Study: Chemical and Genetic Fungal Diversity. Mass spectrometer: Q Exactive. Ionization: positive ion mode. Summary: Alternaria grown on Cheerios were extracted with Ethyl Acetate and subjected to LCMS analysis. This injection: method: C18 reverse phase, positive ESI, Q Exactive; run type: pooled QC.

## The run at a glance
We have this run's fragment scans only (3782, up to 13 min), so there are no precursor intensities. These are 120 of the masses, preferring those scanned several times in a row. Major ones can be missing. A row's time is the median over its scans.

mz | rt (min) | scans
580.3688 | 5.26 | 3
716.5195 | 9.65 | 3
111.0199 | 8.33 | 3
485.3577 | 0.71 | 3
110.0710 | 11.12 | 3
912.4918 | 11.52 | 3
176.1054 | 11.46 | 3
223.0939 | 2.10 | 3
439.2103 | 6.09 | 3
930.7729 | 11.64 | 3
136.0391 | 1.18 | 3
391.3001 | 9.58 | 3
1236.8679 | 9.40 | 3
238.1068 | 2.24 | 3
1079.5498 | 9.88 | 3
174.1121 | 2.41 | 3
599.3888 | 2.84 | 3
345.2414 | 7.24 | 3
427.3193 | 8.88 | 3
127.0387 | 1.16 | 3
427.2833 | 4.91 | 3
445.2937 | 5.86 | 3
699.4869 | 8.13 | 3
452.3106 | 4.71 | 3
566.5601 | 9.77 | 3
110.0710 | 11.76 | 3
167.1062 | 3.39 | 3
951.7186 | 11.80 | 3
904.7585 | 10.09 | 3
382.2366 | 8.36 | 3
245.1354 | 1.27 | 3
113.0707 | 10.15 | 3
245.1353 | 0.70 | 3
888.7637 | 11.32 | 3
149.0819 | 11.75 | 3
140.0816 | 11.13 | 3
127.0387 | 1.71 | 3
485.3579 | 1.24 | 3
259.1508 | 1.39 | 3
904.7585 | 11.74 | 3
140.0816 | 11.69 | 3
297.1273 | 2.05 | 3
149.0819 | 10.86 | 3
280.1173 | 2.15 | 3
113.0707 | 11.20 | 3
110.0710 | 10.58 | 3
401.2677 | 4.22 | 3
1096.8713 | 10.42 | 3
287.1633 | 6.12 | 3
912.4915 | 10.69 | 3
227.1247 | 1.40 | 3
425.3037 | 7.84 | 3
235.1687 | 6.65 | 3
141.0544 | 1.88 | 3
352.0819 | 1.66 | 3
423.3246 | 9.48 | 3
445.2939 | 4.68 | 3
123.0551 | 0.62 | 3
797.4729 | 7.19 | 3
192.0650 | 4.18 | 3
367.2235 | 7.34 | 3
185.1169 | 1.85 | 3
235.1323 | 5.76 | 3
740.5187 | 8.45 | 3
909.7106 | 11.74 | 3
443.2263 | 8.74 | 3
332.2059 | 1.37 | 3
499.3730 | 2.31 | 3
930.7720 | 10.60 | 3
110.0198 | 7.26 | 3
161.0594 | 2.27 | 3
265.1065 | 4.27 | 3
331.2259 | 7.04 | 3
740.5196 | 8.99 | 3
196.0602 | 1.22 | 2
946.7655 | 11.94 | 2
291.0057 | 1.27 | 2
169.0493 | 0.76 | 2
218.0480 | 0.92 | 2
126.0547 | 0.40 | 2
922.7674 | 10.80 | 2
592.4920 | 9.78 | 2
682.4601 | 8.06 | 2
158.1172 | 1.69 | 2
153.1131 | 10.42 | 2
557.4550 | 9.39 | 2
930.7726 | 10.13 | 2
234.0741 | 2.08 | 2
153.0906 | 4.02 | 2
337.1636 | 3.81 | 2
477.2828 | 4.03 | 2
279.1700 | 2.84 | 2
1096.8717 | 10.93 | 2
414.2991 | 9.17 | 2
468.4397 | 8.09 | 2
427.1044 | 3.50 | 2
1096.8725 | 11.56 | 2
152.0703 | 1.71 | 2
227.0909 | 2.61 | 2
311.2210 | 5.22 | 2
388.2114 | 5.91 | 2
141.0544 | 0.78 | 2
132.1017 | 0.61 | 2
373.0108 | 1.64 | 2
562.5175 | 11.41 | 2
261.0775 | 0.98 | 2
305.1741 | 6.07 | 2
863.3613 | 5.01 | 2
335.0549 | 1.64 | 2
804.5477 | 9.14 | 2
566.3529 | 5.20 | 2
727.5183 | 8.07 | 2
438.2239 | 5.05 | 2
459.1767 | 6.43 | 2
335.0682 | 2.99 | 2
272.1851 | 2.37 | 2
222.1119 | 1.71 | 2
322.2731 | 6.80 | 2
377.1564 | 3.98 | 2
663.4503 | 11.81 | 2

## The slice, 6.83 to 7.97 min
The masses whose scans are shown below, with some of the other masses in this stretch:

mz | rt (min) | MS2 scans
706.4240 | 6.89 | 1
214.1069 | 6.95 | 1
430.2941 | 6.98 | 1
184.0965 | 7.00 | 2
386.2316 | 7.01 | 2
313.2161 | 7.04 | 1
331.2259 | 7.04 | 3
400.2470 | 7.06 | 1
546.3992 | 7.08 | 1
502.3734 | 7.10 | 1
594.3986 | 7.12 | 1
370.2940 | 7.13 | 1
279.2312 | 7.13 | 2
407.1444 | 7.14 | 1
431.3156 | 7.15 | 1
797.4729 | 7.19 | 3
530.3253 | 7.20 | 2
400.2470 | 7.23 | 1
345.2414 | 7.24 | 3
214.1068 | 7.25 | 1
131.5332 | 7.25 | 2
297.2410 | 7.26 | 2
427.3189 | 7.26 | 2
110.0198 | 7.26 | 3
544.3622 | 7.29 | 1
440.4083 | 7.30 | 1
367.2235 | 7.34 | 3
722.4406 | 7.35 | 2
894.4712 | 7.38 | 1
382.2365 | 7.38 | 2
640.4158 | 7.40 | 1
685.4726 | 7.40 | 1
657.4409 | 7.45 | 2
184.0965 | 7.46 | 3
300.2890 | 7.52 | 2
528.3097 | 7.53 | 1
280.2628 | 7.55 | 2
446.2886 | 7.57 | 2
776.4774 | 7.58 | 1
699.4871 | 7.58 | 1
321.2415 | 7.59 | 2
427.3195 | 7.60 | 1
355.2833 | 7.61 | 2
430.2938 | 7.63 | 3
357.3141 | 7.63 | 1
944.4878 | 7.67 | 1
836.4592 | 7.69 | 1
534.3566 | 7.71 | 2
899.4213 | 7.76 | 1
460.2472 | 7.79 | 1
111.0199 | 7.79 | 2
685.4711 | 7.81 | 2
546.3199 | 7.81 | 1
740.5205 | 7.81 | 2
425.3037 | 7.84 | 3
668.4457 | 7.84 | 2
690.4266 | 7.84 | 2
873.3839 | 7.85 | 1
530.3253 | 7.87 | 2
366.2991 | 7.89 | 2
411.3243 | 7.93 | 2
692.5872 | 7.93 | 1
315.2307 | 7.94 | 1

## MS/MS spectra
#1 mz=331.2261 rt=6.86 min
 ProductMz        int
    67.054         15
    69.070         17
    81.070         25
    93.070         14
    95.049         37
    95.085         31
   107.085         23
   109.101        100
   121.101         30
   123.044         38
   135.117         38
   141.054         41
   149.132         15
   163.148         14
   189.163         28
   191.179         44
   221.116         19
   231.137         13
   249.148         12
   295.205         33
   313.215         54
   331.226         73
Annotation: Likely formula C21H30O3 ([M+H]+, ion C21H31O3+). Likely class: Prenol lipids.
Fragment ions: m/z 67.054 C5H7+ | m/z 69.070 C5H9+ | m/z 81.070 C6H9+ | m/z 93.070 C7H9+ | m/z 95.049 C6H7O+ | m/z 95.085 C7H11+ | m/z 107.085 C8H11+ | m/z 109.101 C8H13+ | m/z 121.101 C9H13+ | m/z 123.044 C7H7O2+ | m/z 135.117 C10H15+ (C11H16O3 lost) | m/z 141.054 C7H9O3+ (C14H22 lost) | m/z 149.132 C11H17+ (C10H14O3 lost) | m/z 163.148 C12H19+ (C9H12O3 lost) | m/z 189.163 C14H21+ (C7H10O3 lost) | m/z 191.179 C14H23+ (C7H8O3 lost) | m/z 221.116 C13H17O3+ (C8H14 lost) | m/z 231.137 C15H19O2+ (C6H12O lost) | m/z 249.148 C15H21O3+ (C6H10 lost) | m/z 295.205 C21H27O+ (2 H2O lost) | m/z 313.215 C21H29O2+ (H2O lost) | m/z 331.226 C21H31O3+ (precursor)

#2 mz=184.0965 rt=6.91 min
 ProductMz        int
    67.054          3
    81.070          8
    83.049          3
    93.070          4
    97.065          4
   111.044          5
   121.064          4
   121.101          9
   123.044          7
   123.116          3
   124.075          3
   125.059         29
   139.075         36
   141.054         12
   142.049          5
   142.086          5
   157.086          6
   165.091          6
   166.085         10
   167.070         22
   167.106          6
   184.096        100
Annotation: Likely formula C9H13NO3 ([M+H]+, ion C9H14NO3+).
Candidates for C9H13NO3 [M+H]+, with the chance of each: 0.20 3-Aipta, CC(=O)C1=C(O)C(C(C)C)NC1=O | 0.80 something else
Fragment ions: m/z 67.054 C5H7+ (C4H7NO3 lost) | m/z 81.070 C6H9+ (C3H5NO3 lost) | m/z 83.049 C5H7O+ (C4H7NO2 lost) | m/z 93.070 C7H9+ (C2H5NO3 lost) | m/z 97.065 C6H9O+ (C3H5NO2 lost) | m/z 111.044 C6H7O2+ (C3H7NO lost) | m/z 121.064 C8H9O+ (CH5NO2 lost) | m/z 123.044 C7H7O2+ (C2H7NO lost) | m/z 124.075 C7H10NO+ (C2H4O2 lost) | m/z 125.059 C7H9O2+ (C2H5NO lost) | m/z 139.075 C8H11O2+ (CH3NO lost) | m/z 141.054 C7H9O3+ (C2H5N lost) | m/z 142.049 C6H8NO3+ (C3H6 lost) | m/z 142.086 C7H12NO2+ (C2H2O lost) | m/z 157.086 C8H13O3+ (HCN lost) | m/z 166.085 C9H12NO2+ (H2O lost) | m/z 167.070 C9H11O3+ (NH3 lost) | m/z 184.096 C9H14NO3+ (precursor)

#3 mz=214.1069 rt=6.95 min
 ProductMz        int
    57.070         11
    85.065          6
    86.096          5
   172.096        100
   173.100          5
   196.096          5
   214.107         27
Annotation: Composition C10H16NO4+; not identified further.
Fragment ions: m/z 57.070 C4H9+ (C6H7NO4 lost) | m/z 85.065 C5H9O+ (C5H7NO3 lost) | m/z 86.096 C5H12N+ (C5H4O4 lost) | m/z 172.096 C8H14NO3+ (C2H2O lost) | m/z 196.096 C10H14NO3+ (H2O lost) | m/z 214.107 C10H16NO4+ (precursor)

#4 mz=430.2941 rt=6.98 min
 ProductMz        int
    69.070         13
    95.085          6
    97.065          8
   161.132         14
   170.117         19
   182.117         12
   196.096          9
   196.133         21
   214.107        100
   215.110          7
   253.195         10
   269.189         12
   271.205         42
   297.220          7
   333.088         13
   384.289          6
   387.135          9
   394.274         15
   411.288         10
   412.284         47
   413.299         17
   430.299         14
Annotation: Likely formula C26H39NO4 ([M+H]+, ion C26H40NO4+).
Candidates for C26H39NO4 [M+H]+, with the chance of each: 0.45 CCC(C)c1c(O)c(C(=O)C2C3C(C)CC(C)CC3C=CC2C2(C)OC2C)c(O)n1C | 0.15 CC(C)CC1C(=O)C(=C(O)C2C3C(C)CC(C)CC3C=CC2C2(C)OC2C)C(=O)N1C | 0.10 C=C(C(C)O)C1C=CC2CC(C)CC(C)C2C1C(O)=C1C(=O)C(C(C)CC)N(C)C1=O | 0.09 CCC(C)C1C(=O)C2(C(=O)C3C4C(C)CC(C)CC4C=CC3C(C)(O)C2C)C(=O)N1C | 0.21 something else
Fragment ions: m/z 69.070 C5H9+ | m/z 95.085 C7H11+ | m/z 97.065 C6H9O+ | m/z 161.132 C12H17+ | m/z 170.117 C9H16NO2+ | m/z 182.117 C10H16NO2+ | m/z 196.096 C10H14NO3+ | m/z 196.133 C11H18NO2+ | m/z 214.107 C10H16NO4+ | m/z 253.195 C19H25+ (C7H15NO4 lost) | m/z 269.189 C19H25O+ (C7H15NO3 lost) | m/z 271.205 C19H27O+ (C7H13NO3 lost) | m/z 297.220 C21H29O+ (C5H11NO3 lost) | m/z 384.289 C25H38NO2+ (CH2O2 lost) | m/z 394.274 C26H36NO2+ (2 H2O lost) | m/z 412.284 C26H38NO3+ (H2O lost) | m/z 430.299 C26H40NO4+ (precursor)

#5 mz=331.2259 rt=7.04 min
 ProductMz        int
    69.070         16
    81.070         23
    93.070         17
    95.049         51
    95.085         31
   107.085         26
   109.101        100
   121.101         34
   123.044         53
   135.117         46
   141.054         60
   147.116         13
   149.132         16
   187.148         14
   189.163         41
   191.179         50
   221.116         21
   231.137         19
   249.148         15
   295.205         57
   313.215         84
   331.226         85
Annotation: Composition C21H31O3+; not identified further. Likely class: Prenol lipids.
Fragment ions: m/z 69.070 C5H9+ | m/z 81.070 C6H9+ | m/z 93.070 C7H9+ | m/z 95.049 C6H7O+ | m/z 95.085 C7H11+ | m/z 107.085 C8H11+ | m/z 109.101 C8H13+ | m/z 121.101 C9H13+ | m/z 123.044 C7H7O2+ | m/z 135.117 C10H15+ (C11H16O3 lost) | m/z 141.054 C7H9O3+ (C14H22 lost) | m/z 147.116 C11H15+ (C10H16O3 lost) | m/z 149.132 C11H17+ (C10H14O3 lost) | m/z 187.148 C14H19+ (C7H12O3 lost) | m/z 189.163 C14H21+ (C7H10O3 lost) | m/z 191.179 C14H23+ (C7H8O3 lost) | m/z 221.116 C13H17O3+ (C8H14 lost) | m/z 231.137 C15H19O2+ (C6H12O lost) | m/z 249.148 C15H21O3+ (C6H10 lost) | m/z 295.205 C21H27O+ (2 H2O lost) | m/z 313.215 C21H29O2+ (H2O lost) | m/z 331.226 C21H31O3+ (precursor)

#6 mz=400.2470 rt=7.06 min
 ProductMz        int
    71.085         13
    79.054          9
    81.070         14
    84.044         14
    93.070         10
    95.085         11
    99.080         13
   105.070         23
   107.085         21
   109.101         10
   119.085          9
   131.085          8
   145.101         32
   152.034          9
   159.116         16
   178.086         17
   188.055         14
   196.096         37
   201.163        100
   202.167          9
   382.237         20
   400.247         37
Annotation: Level 3: C24H33NO4 | [M+H]+ | Altersetin or isomer | CC=CC=CC1C=CC2CC(C)CCC2C1(C)C(O)=C1C(=O)C(C(C)O)N=C1O The spectrum does not separate it from CC=CC=CC1C=CC2CC(C)CCC2C1(C)C(=O)c1c(O)[nH]c(C(C)O)c1O. (Organoheterocyclic compounds / Pyrrolines).
Fragment ions: m/z 79.054 C6H7+ | m/z 81.070 C6H9+ | m/z 84.044 C4H6NO+ | m/z 93.070 C7H9+ | m/z 95.085 C7H11+ | m/z 105.070 C8H9+ | m/z 107.085 C8H11+ | m/z 109.101 C8H13+ | m/z 119.085 C9H11+ | m/z 131.085 C10H11+ | m/z 145.101 C11H13+ | m/z 152.034 C7H6NO3+ | m/z 159.116 C12H15+ | m/z 178.086 C10H12NO2+ | m/z 196.096 C10H14NO3+ | m/z 201.163 C15H21+ (C9H13NO4 lost) | m/z 382.237 C24H32NO3+ (H2O lost) | m/z 400.247 C24H34NO4+ (precursor)

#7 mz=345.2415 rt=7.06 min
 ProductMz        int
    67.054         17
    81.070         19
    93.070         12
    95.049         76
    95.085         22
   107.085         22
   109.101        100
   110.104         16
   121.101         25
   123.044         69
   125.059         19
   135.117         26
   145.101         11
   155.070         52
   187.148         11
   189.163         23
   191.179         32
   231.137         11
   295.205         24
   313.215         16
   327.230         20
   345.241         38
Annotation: Composition C22H33O3+; not identified further. Likely class: Prenol lipids.
Fragment ions: m/z 67.054 C5H7+ | m/z 81.070 C6H9+ | m/z 93.070 C7H9+ | m/z 95.049 C6H7O+ | m/z 95.085 C7H11+ | m/z 107.085 C8H11+ | m/z 109.101 C8H13+ | m/z 121.101 C9H13+ | m/z 123.044 C7H7O2+ | m/z 125.059 C7H9O2+ | m/z 135.117 C10H15+ | m/z 145.101 C11H13+ | m/z 155.070 C8H11O3+ (C14H22 lost) | m/z 187.148 C14H19+ (C8H14O3 lost) | m/z 189.163 C14H21+ (C8H12O3 lost) | m/z 191.179 C14H23+ (C8H10O3 lost) | m/z 231.137 C15H19O2+ (C7H14O lost) | m/z 295.205 C21H27O+ | m/z 313.215 C21H29O2+ (CH4O lost) | m/z 327.230 C22H31O2+ (H2O lost) | m/z 345.241 C22H33O3+ (precursor)

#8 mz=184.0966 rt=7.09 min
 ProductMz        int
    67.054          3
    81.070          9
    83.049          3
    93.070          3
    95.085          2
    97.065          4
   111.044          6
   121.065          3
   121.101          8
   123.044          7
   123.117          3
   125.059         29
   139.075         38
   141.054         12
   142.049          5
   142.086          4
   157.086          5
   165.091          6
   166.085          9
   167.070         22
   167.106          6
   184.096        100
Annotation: Composition C9H14NO3+; not identified further.
Fragment ions: m/z 67.054 C5H7+ (C4H7NO3 lost) | m/z 81.070 C6H9+ (C3H5NO3 lost) | m/z 83.049 C5H7O+ (C4H7NO2 lost) | m/z 93.070 C7H9+ (C2H5NO3 lost) | m/z 95.085 C7H11+ (C2H3NO3 lost) | m/z 97.065 C6H9O+ (C3H5NO2 lost) | m/z 111.044 C6H7O2+ (C3H7NO lost) | m/z 121.065 C8H9O+ (CH5NO2 lost) | m/z 123.044 C7H7O2+ (C2H7NO lost) | m/z 125.059 C7H9O2+ (C2H5NO lost) | m/z 139.075 C8H11O2+ (CH3NO lost) | m/z 141.054 C7H9O3+ (C2H5N lost) | m/z 142.049 C6H8NO3+ (C3H6 lost) | m/z 142.086 C7H12NO2+ (C2H2O lost) | m/z 157.086 C8H13O3+ (HCN lost) | m/z 166.085 C9H12NO2+ (H2O lost) | m/z 167.070 C9H11O3+ (NH3 lost) | m/z 184.096 C9H14NO3+ (precursor)

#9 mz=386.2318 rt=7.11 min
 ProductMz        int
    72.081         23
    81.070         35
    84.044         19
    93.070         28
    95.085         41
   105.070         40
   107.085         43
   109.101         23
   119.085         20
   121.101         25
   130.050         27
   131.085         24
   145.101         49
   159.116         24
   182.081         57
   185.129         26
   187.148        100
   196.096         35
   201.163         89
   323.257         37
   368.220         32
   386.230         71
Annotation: Composition C23H32NO4+; not identified further.
Fragment ions: m/z 72.081 C4H10N+ | m/z 81.070 C6H9+ | m/z 84.044 C4H6NO+ | m/z 93.070 C7H9+ | m/z 95.085 C7H11+ | m/z 105.070 C8H9+ | m/z 107.085 C8H11+ | m/z 109.101 C8H13+ | m/z 119.085 C9H11+ | m/z 121.101 C9H13+ | m/z 130.050 C5H8NO3+ | m/z 131.085 C10H11+ | m/z 145.101 C11H13+ | m/z 159.116 C12H15+ | m/z 182.081 C9H12NO3+ | m/z 187.148 C14H19+ (C9H13NO4 lost) | m/z 196.096 C10H14NO3+ (C13H18O lost) | m/z 201.163 C15H21+ (C8H11NO4 lost) | m/z 368.220 C23H30NO3+ (H2O lost) | m/z 386.230 C23H32NO4+ (precursor)

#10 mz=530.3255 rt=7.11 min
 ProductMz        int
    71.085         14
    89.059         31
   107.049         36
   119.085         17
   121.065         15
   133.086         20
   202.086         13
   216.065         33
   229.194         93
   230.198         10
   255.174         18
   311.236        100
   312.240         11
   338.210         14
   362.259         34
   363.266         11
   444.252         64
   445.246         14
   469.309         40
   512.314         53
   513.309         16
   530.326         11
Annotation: Likely formula C34H43NO4 ([M+H]+, ion C34H44NO4+).
Fragment ions: m/z 71.085 C5H11+ | m/z 107.049 C7H7O+ | m/z 119.085 C9H11+ | m/z 121.065 C8H9O+ | m/z 202.086 C12H12NO2+ | m/z 216.065 C12H10NO3+ | m/z 229.194 C17H25+ | m/z 255.174 C18H23O+ | m/z 311.236 C22H31O+ | m/z 338.210 C22H28NO2+ (C12H16O2 lost) | m/z 362.259 C26H34O+• | m/z 363.266 C26H35O+ (C8H9NO3 lost) | m/z 444.252 C29H34NO3+ (C5H10O lost) | m/z 469.309 C33H41O2+ (CH3NO2 lost) | m/z 512.314 C34H42NO3+ (H2O lost) | m/z 530.326 C34H44NO4+ (precursor)

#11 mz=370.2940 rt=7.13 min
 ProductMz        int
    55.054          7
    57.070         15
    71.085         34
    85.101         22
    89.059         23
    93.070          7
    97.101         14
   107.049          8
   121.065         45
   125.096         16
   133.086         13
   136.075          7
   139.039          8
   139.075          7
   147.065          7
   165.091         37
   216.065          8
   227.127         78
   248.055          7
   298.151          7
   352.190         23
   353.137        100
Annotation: Best ion formula, uncertain: C21H40NO4+. A better scan would help confirm this.
Fragment ions: m/z 55.054 C4H7+ | m/z 57.070 C4H9+ | m/z 71.085 C5H11+ | m/z 85.101 C6H13+ | m/z 93.070 C7H9+ | m/z 97.101 C7H13+ | m/z 107.049 C7H7O+ | m/z 121.065 C8H9O+ | m/z 125.096 C8H13O+ | m/z 139.039 C7H7O3+ | m/z 139.075 C8H11O2+ | m/z 147.065 C6H11O4+ | m/z 165.091 C10H13O2+ | m/z 227.127 C12H19O4+ (C9H21N lost)

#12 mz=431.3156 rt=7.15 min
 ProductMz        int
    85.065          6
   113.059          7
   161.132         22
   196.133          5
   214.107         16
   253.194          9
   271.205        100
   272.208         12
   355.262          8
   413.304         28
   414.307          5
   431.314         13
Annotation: Likely formula C27H42O4 ([M+H]+, ion C27H43O4+). Likely class: Steroids and steroid derivatives.
Fragment ions: m/z 85.065 C5H9O+ | m/z 113.059 C6H9O2+ | m/z 161.132 C12H17+ | m/z 253.194 C19H25+ (C8H18O4 lost) | m/z 271.205 C19H27O+ (C8H16O3 lost) | m/z 355.262 C24H35O2+ (C3H8O2 lost) | m/z 413.304 C27H41O3+ (H2O lost) | m/z 431.314 C27H43O4+ (precursor)

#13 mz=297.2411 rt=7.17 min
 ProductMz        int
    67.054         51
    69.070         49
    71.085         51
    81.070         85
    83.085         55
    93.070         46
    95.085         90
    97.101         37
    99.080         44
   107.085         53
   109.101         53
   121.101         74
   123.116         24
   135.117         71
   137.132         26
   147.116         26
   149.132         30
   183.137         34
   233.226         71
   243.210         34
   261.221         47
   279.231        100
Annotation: Composition C18H33O3+; not identified further.
Fragment ions: m/z 67.054 C5H7+ | m/z 69.070 C5H9+ | m/z 71.085 C5H11+ | m/z 81.070 C6H9+ | m/z 83.085 C6H11+ | m/z 93.070 C7H9+ | m/z 95.085 C7H11+ | m/z 97.101 C7H13+ | m/z 99.080 C6H11O+ (C12H22O2 lost) | m/z 107.085 C8H11+ (C10H22O3 lost) | m/z 109.101 C8H13+ (C10H20O3 lost) | m/z 121.101 C9H13+ (C9H20O3 lost) | m/z 123.116 C9H15+ (C9H18O3 lost) | m/z 135.117 C10H15+ (C8H18O3 lost) | m/z 137.132 C10H17+ (C8H16O3 lost) | m/z 147.116 C11H15+ | m/z 149.132 C11H17+ (C7H16O3 lost) | m/z 183.137 C11H19O2+ (C7H14O lost) | m/z 233.226 C17H29+ (CH2O2 + H2O lost) | m/z 243.210 C18H27+ (3 H2O lost) | m/z 261.221 C18H29O+ (2 H2O lost) | m/z 279.231 C18H31O2+ (H2O lost)

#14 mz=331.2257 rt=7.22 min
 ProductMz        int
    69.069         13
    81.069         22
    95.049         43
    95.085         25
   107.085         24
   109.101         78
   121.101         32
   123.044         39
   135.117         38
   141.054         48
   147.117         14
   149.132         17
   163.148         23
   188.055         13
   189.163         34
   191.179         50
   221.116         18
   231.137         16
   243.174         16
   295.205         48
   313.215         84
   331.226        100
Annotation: Composition C21H31O3+; not identified further. Likely class: Prenol lipids.
Fragment ions: m/z 69.069 C5H9+ | m/z 81.069 C6H9+ | m/z 95.049 C6H7O+ | m/z 95.085 C7H11+ | m/z 107.085 C8H11+ | m/z 109.101 C8H13+ | m/z 121.101 C9H13+ | m/z 123.044 C7H7O2+ | m/z 135.117 C10H15+ (C11H16O3 lost) | m/z 141.054 C7H9O3+ (C14H22 lost) | m/z 147.117 C11H15+ (C10H16O3 lost) | m/z 149.132 C11H17+ (C10H14O3 lost) | m/z 163.148 C12H19+ (C9H12O3 lost) | m/z 189.163 C14H21+ (C7H10O3 lost) | m/z 191.179 C14H23+ (C7H8O3 lost) | m/z 221.116 C13H17O3+ (C8H14 lost) | m/z 231.137 C15H19O2+ (C6H12O lost) | m/z 243.174 C17H23O+ (C4H8O2 lost) | m/z 295.205 C21H27O+ (2 H2O lost) | m/z 313.215 C21H29O2+ (H2O lost) | m/z 331.226 C21H31O3+ (precursor)

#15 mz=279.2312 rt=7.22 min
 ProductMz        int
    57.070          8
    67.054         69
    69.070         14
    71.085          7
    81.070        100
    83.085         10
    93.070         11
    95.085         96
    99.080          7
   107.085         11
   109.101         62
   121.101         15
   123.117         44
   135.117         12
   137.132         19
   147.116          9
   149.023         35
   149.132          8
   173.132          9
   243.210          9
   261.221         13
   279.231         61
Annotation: Composition C18H31O2+; not identified further. Likely class: Fatty Acyls.
Fragment ions: m/z 57.070 C4H9+ | m/z 67.054 C5H7+ | m/z 69.070 C5H9+ | m/z 71.085 C5H11+ | m/z 81.070 C6H9+ (C12H22O2 lost) | m/z 83.085 C6H11+ (C12H20O2 lost) | m/z 93.070 C7H9+ (C11H22O2 lost) | m/z 95.085 C7H11+ (C11H20O2 lost) | m/z 99.080 C6H11O+ (C12H20O lost) | m/z 107.085 C8H11+ (C10H20O2 lost) | m/z 109.101 C8H13+ (C10H18O2 lost) | m/z 121.101 C9H13+ (C9H18O2 lost) | m/z 123.117 C9H15+ (C9H16O2 lost) | m/z 135.117 C10H15+ (C8H16O2 lost) | m/z 137.132 C10H17+ (C8H14O2 lost) | m/z 147.116 C11H15+ (C7H16O2 lost) | m/z 149.132 C11H17+ (C7H14O2 lost) | m/z 243.210 C18H27+ (2 H2O lost) | m/z 261.221 C18H29O+ (H2O lost) | m/z 279.231 C18H31O2+ (precursor)

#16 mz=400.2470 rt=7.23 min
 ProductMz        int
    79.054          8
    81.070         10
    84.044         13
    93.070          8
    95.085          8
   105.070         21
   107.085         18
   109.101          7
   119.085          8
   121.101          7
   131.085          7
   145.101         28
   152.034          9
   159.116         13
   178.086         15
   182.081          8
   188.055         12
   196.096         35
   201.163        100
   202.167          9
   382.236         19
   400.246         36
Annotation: C24H33NO4, seen as [M+H]+. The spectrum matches Altersetin, CC=CC=CC1C=CC2CC(C)CCC2C1(C)C(O)=C1C(=O)C(C(C)O)N=C1O (MSI level 2). The spectrum does not separate it from CC=CC=CC1C=CC2CC(C)CCC2C1(C)C(=O)c1c(O)[nH]c(C(C)O)c1O. (Pyrrolines).
Fragment ions: m/z 79.054 C6H7+ | m/z 81.070 C6H9+ | m/z 84.044 C4H6NO+ | m/z 93.070 C7H9+ | m/z 95.085 C7H11+ | m/z 105.070 C8H9+ | m/z 107.085 C8H11+ | m/z 109.101 C8H13+ | m/z 119.085 C9H11+ | m/z 121.101 C9H13+ | m/z 131.085 C10H11+ | m/z 145.101 C11H13+ | m/z 152.034 C7H6NO3+ | m/z 159.116 C12H15+ | m/z 178.086 C10H12NO2+ | m/z 182.081 C9H12NO3+ | m/z 196.096 C10H14NO3+ | m/z 201.163 C15H21+ (C9H13NO4 lost) | m/z 382.236 C24H32NO3+ (H2O lost) | m/z 400.246 C24H34NO4+ (precursor)

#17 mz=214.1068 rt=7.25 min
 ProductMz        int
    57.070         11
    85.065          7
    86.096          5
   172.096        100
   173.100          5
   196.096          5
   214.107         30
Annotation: Composition C10H16NO4+; not identified further. May be an in-source fragment.
Fragment ions: m/z 57.070 C4H9+ (C6H7NO4 lost) | m/z 85.065 C5H9O+ (C5H7NO3 lost) | m/z 86.096 C5H12N+ (C5H4O4 lost) | m/z 172.096 C8H14NO3+ (C2H2O lost) | m/z 196.096 C10H14NO3+ (H2O lost) | m/z 214.107 C10H16NO4+ (precursor)

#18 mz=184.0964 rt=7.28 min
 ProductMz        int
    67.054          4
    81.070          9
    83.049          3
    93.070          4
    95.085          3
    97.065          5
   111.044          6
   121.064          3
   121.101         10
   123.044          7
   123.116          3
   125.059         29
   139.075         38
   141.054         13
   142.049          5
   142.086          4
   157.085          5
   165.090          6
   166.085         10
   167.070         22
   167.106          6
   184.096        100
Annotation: Composition C9H14NO3+; not identified further.
Fragment ions: m/z 67.054 C5H7+ (C4H7NO3 lost) | m/z 81.070 C6H9+ (C3H5NO3 lost) | m/z 83.049 C5H7O+ (C4H7NO2 lost) | m/z 93.070 C7H9+ (C2H5NO3 lost) | m/z 95.085 C7H11+ (C2H3NO3 lost) | m/z 97.065 C6H9O+ (C3H5NO2 lost) | m/z 111.044 C6H7O2+ (C3H7NO lost) | m/z 121.064 C8H9O+ (CH5NO2 lost) | m/z 123.044 C7H7O2+ (C2H7NO lost) | m/z 125.059 C7H9O2+ (C2H5NO lost) | m/z 139.075 C8H11O2+ (CH3NO lost) | m/z 141.054 C7H9O3+ (C2H5N lost) | m/z 142.049 C6H8NO3+ (C3H6 lost) | m/z 142.086 C7H12NO2+ (C2H2O lost) | m/z 157.085 C8H13O3+ (HCN lost) | m/z 166.085 C9H12NO2+ (H2O lost) | m/z 167.070 C9H11O3+ (NH3 lost) | m/z 184.096 C9H14NO3+ (precursor)

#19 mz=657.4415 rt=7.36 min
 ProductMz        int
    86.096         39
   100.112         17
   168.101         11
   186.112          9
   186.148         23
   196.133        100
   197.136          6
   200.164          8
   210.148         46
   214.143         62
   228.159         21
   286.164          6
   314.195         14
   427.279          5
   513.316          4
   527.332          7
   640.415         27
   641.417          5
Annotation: Likely formula C33H57N3O9 ([M+NH4]+, ion C33H61N4O9+). Likely class: Peptidomimetics.
Candidates for C33H57N3O9 [M+NH4]+, with the chance of each: 0.13 Enniatin B, CC(C)C1OC(=O)C(C(C)C)N(C)C(=O)C(C(C)C)OC(=O)C(C(C)C)N(C)C(=O)C(C(C)C)OC(=O)C(C(C)C)N(C)C1=O | 0.04 CCC(C)C1C(=O)OC(C(C)C)C(=O)N(C)C(C(C)C)C(=O)OC(C(C)C)C(=O)N(C)C(CC)C(=O)OC(C(C)C)C(=O)N1C (in silico) | 0.04 CCC(C)C1C(=O)OC(C(C)C)C(=O)N(C)C(C(C)CC)C(=O)OC(C(C)C)C(=O)N(C)C(C)C(=O)OC(C(C)C)C(=O)N1C | 0.79 something else
Fragment ions: m/z 86.096 C5H12N+ | m/z 100.112 C6H14N+ | m/z 168.101 C9H14NO2+ | m/z 186.112 C9H16NO3+ | m/z 186.148 C10H20NO2+ | m/z 196.133 C11H18NO2+ | m/z 200.164 C11H22NO2+ | m/z 210.148 C12H20NO2+ | m/z 214.143 C11H20NO3+ | m/z 228.159 C12H22NO3+ | m/z 286.164 C14H24NO5+ | m/z 314.195 C16H28NO5+ | m/z 427.279 C22H39N2O6+ | m/z 513.316 C26H45N2O8+ (C7H16N2O lost) | m/z 527.332 C27H47N2O8+ (C6H14N2O lost) | m/z 640.415 C33H58N3O9+ (NH3 lost)

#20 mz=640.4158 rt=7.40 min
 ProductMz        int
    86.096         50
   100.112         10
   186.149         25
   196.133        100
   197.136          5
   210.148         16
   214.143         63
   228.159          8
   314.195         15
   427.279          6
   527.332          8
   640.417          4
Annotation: Appears at about the same time as scan 19, and the two masses fit one molecule, C33H57N3O9, as [M+NH4]+ there and [M+H]+ here. Putatively Enniatin B (C33H57N3O9, [M+H]+): C1(=O)C(C(C)C)OC(=O)C(C(C)C)N(C)C(=O)C(C(C)C)OC(=O)C(C(C)C)N(C)C(=O)C(C(C)C)OC(=O)C(C(C)C)N1C. Belongs to Organic acids and derivatives > Peptidomimetics.
Fragment ions: m/z 86.096 C5H12N+ | m/z 186.149 C10H20NO2+ | m/z 196.133 C11H18NO2+ | m/z 214.143 C11H20NO3+ | m/z 314.195 C16H28NO5+ | m/z 427.279 C22H39N2O6+ | m/z 527.332 C27H47N2O8+ (C6H11NO lost) | m/z 640.417 C33H58N3O9+ (precursor)

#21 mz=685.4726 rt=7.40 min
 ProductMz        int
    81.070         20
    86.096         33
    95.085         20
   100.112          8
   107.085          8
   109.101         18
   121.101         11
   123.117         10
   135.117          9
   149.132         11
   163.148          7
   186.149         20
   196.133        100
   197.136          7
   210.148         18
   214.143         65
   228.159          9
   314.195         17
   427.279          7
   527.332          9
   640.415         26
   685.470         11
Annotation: Tentatively Enniatin I, CCC(C)C1OC(=O)C(C(C)C)N(C)C(=O)C(C(C)C)OC(=O)C(C(C)C)N(C)C(=O)C(C(C)CC)OC(=O)C(C(C)C)N(C)C1=O or a related isomer (C35H61N3O9, [M+NH4]+). Likely class: Peptidomimetics.
Fragment ions: m/z 81.070 C6H9+ | m/z 86.096 C5H12N+ | m/z 95.085 C7H11+ | m/z 100.112 C6H14N+ | m/z 107.085 C8H11+ | m/z 109.101 C8H13+ | m/z 121.101 C9H13+ | m/z 123.117 C9H15+ | m/z 135.117 C10H15+ | m/z 149.132 C11H17+ | m/z 163.148 C12H19+ | m/z 186.149 C10H20NO2+ | m/z 196.133 C11H18NO2+ | m/z 210.148 C12H20NO2+ | m/z 214.143 C11H20NO3+ | m/z 228.159 C12H22NO3+ | m/z 314.195 C16H28NO5+ | m/z 427.279 C22H39N2O6+ | m/z 527.332 C27H47N2O8+ (C8H18N2O lost) | m/z 640.415 C33H58N3O9+ (C2H7N lost) | m/z 685.470 C35H65N4O9+ (precursor)

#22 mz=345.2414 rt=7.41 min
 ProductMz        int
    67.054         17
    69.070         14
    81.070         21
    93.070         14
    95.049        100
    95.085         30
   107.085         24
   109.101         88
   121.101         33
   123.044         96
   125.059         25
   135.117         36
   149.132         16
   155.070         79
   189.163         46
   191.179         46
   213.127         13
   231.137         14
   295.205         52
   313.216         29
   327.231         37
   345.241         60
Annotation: Composition C22H33O3+; not identified further. Likely class: Prenol lipids.
Fragment ions: m/z 67.054 C5H7+ | m/z 69.070 C5H9+ | m/z 81.070 C6H9+ | m/z 93.070 C7H9+ | m/z 95.049 C6H7O+ | m/z 95.085 C7H11+ | m/z 107.085 C8H11+ | m/z 109.101 C8H13+ | m/z 121.101 C9H13+ | m/z 123.044 C7H7O2+ | m/z 125.059 C7H9O2+ | m/z 135.117 C10H15+ | m/z 149.132 C11H17+ (C11H16O3 lost) | m/z 155.070 C8H11O3+ (C14H22 lost) | m/z 189.163 C14H21+ (C8H12O3 lost) | m/z 191.179 C14H23+ (C8H10O3 lost) | m/z 213.127 C15H17O+ (C7H16O2 lost) | m/z 231.137 C15H19O2+ (C7H14O lost) | m/z 295.205 C21H27O+ | m/z 313.216 C21H29O2+ (CH4O lost) | m/z 327.231 C22H31O2+ (H2O lost) | m/z 345.241 C22H33O3+ (precursor)

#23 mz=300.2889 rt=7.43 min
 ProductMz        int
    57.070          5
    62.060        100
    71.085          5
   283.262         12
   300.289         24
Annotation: C18H37NO2, seen as [M+H]+. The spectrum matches Palmitoylethanolamide, CCCCCCCCCCCCCCCC(=O)NCCO (MSI level 2). Lipid shorthand: NAE 16:0. The spectrum does not place double bonds or branches. Class: Carboximidic acids and derivatives.
Fragment ions: m/z 57.070 C4H9+ | m/z 62.060 C2H8NO+ | m/z 71.085 C5H11+ | m/z 283.262 C18H35O2+ (NH3 lost) | m/z 300.289 C18H38NO2+ (precursor)

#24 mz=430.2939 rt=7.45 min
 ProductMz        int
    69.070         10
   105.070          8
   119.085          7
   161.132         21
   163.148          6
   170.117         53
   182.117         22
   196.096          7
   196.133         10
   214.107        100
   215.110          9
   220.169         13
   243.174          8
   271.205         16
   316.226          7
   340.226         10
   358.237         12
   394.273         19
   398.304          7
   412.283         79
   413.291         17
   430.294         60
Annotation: Level 2: C26H39NO4 | [M+H]+ | CCC(C)c1c(O)c(C(=O)C2C3C(C)CC(C)CC3C=CC2C2(C)OC2C)c(O)n1C.
Fragment ions: m/z 69.070 C5H9+ | m/z 105.070 C8H9+ | m/z 119.085 C9H11+ | m/z 161.132 C12H17+ | m/z 163.148 C12H19+ | m/z 170.117 C9H16NO2+ | m/z 182.117 C10H16NO2+ | m/z 196.096 C10H14NO3+ | m/z 196.133 C11H18NO2+ | m/z 214.107 C10H16NO4+ | m/z 243.174 C17H23O+ (C9H17NO3 lost) | m/z 316.226 C20H30NO2+ (C6H10O2 lost) | m/z 340.226 C22H30NO2+ (C4H10O2 lost) | m/z 358.237 C22H32NO3+ (C4H8O lost) | m/z 394.273 C26H36NO2+ (2 H2O lost) | m/z 412.283 C26H38NO3+ (H2O lost) | m/z 430.294 C26H40NO4+ (precursor)

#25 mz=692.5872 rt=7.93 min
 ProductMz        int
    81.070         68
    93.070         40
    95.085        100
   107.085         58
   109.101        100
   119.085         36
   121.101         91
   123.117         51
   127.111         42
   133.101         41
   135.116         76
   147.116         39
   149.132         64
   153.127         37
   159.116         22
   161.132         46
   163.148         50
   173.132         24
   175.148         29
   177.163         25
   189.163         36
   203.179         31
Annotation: Low-mass fragments fit 173.132 C13H17+, 163.148 C12H19+, 161.132 C12H17+, 159.116 C12H15+, 153.127 C10H17O+, 149.132 C11H17+, 147.116 C11H15+, 135.116 C10H15+, 133.101 C10H13+, 127.111 C8H15O+, 123.117 C9H15+, 121.101 C9H13+, 119.085 C9H11+, 109.101 C8H13+, 107.085 C8H11+, 95.085 C7H11+, 93.070 C7H9+, 81.070 C6H9+.

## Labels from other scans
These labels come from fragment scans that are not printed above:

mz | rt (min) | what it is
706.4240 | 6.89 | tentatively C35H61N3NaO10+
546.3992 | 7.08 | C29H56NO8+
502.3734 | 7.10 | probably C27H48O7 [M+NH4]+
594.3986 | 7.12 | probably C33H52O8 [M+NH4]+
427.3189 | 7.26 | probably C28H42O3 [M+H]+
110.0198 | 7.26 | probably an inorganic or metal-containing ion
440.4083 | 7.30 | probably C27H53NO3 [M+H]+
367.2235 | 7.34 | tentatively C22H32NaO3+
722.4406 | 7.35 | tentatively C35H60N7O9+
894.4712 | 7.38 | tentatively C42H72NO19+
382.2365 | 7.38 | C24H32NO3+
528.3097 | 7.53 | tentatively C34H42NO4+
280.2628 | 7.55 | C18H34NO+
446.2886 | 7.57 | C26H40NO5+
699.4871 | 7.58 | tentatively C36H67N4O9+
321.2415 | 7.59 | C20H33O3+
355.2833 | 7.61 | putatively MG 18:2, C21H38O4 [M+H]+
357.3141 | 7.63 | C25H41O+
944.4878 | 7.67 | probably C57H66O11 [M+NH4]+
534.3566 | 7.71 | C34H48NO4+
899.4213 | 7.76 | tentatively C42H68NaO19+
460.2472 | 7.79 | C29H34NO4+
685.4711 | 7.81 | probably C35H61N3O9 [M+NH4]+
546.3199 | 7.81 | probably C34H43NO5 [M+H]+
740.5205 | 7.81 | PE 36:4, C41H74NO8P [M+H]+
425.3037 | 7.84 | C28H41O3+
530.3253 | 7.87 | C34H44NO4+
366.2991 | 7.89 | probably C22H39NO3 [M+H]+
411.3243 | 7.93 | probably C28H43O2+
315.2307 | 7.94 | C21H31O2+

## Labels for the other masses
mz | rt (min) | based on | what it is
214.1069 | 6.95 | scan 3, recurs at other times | C10H16NO4+ (perhaps background, or a peak's tail)
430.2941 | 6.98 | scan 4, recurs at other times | probably C26H39NO4 [M+H]+ (perhaps background, or a peak's tail)
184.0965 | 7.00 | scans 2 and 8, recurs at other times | probably C9H13NO3 [M+H]+ (perhaps background, or a peak's tail)
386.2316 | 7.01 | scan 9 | C23H32NO4+
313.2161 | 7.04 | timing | probably [M+H-H2O]+ of the molecule that gives 331.2259 (C21H30O3)
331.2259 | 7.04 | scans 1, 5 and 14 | probably C21H30O3 [M+H]+
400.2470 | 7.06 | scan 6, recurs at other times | tentatively Altersetin or an isomer, C24H33NO4 [M+H]+ (perhaps background, or a peak's tail)
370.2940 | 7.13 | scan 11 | tentatively C21H40NO4+
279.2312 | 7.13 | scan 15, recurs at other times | C18H31O2+ (perhaps background, or a peak's tail)
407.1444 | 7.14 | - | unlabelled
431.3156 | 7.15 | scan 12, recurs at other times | probably C27H42O4 [M+H]+ (perhaps background, or a peak's tail)
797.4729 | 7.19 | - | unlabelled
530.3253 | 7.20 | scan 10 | probably C34H43NO4 [M+H]+
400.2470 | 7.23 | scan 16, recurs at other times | putatively Altersetin or an isomer, C24H33NO4 [M+H]+ (perhaps background, or a peak's tail)
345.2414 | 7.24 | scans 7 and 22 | C22H33O3+
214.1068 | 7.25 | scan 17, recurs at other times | C10H16NO4+ (perhaps background, or a peak's tail)
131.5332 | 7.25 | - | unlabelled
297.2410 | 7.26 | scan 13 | C18H33O3+
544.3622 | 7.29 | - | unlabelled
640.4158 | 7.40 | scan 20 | putatively Enniatin B, C33H57N3O9 [M+H]+
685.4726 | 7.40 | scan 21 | tentatively Enniatin I or an isomer, C35H61N3O9 [M+NH4]+
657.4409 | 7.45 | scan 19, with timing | probably [M+NH4]+ of the molecule that gives 640.4158 (putatively Enniatin B)
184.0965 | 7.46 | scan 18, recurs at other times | C9H14NO3+ (perhaps background, or a peak's tail)
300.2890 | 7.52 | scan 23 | putatively Palmitoylethanolamide or an isomer, C18H37NO2 [M+H]+
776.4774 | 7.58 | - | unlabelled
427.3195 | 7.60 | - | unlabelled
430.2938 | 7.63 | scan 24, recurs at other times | putatively CCC(C)c1c(O)c(C(=O)C2C3C(C)CC(C)CC3C=CC2C2(C)OC2C)c(O)n1C, C26H39NO4 [M+H]+ (perhaps background, or a peak's tail)
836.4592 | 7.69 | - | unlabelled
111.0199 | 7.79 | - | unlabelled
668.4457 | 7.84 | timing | probably [M+H]+ of the molecule that gives 685.4711 (C35H61N3O9)
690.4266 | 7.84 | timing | probably [M+Na]+ of the molecule that gives 685.4711 (C35H61N3O9)
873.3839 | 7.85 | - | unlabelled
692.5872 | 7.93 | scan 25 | unlabelled

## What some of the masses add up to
- At 7.04 min, 2 masses probably come from one molecule, C21H30O3: 331.2259 [M+H]+ and 313.2161 [M+H-H2O]+.
- At 7.40 min, 2 masses probably come from one molecule, putatively Enniatin B (C33H57N3O9): 640.4158 [M+H]+ and 657.4409 [M+NH4]+.
- At 7.81 min, 3 masses probably come from one molecule, C35H61N3O9: 685.4711 [M+NH4]+, 668.4457 [M+H]+ and 690.4266 [M+Na]+.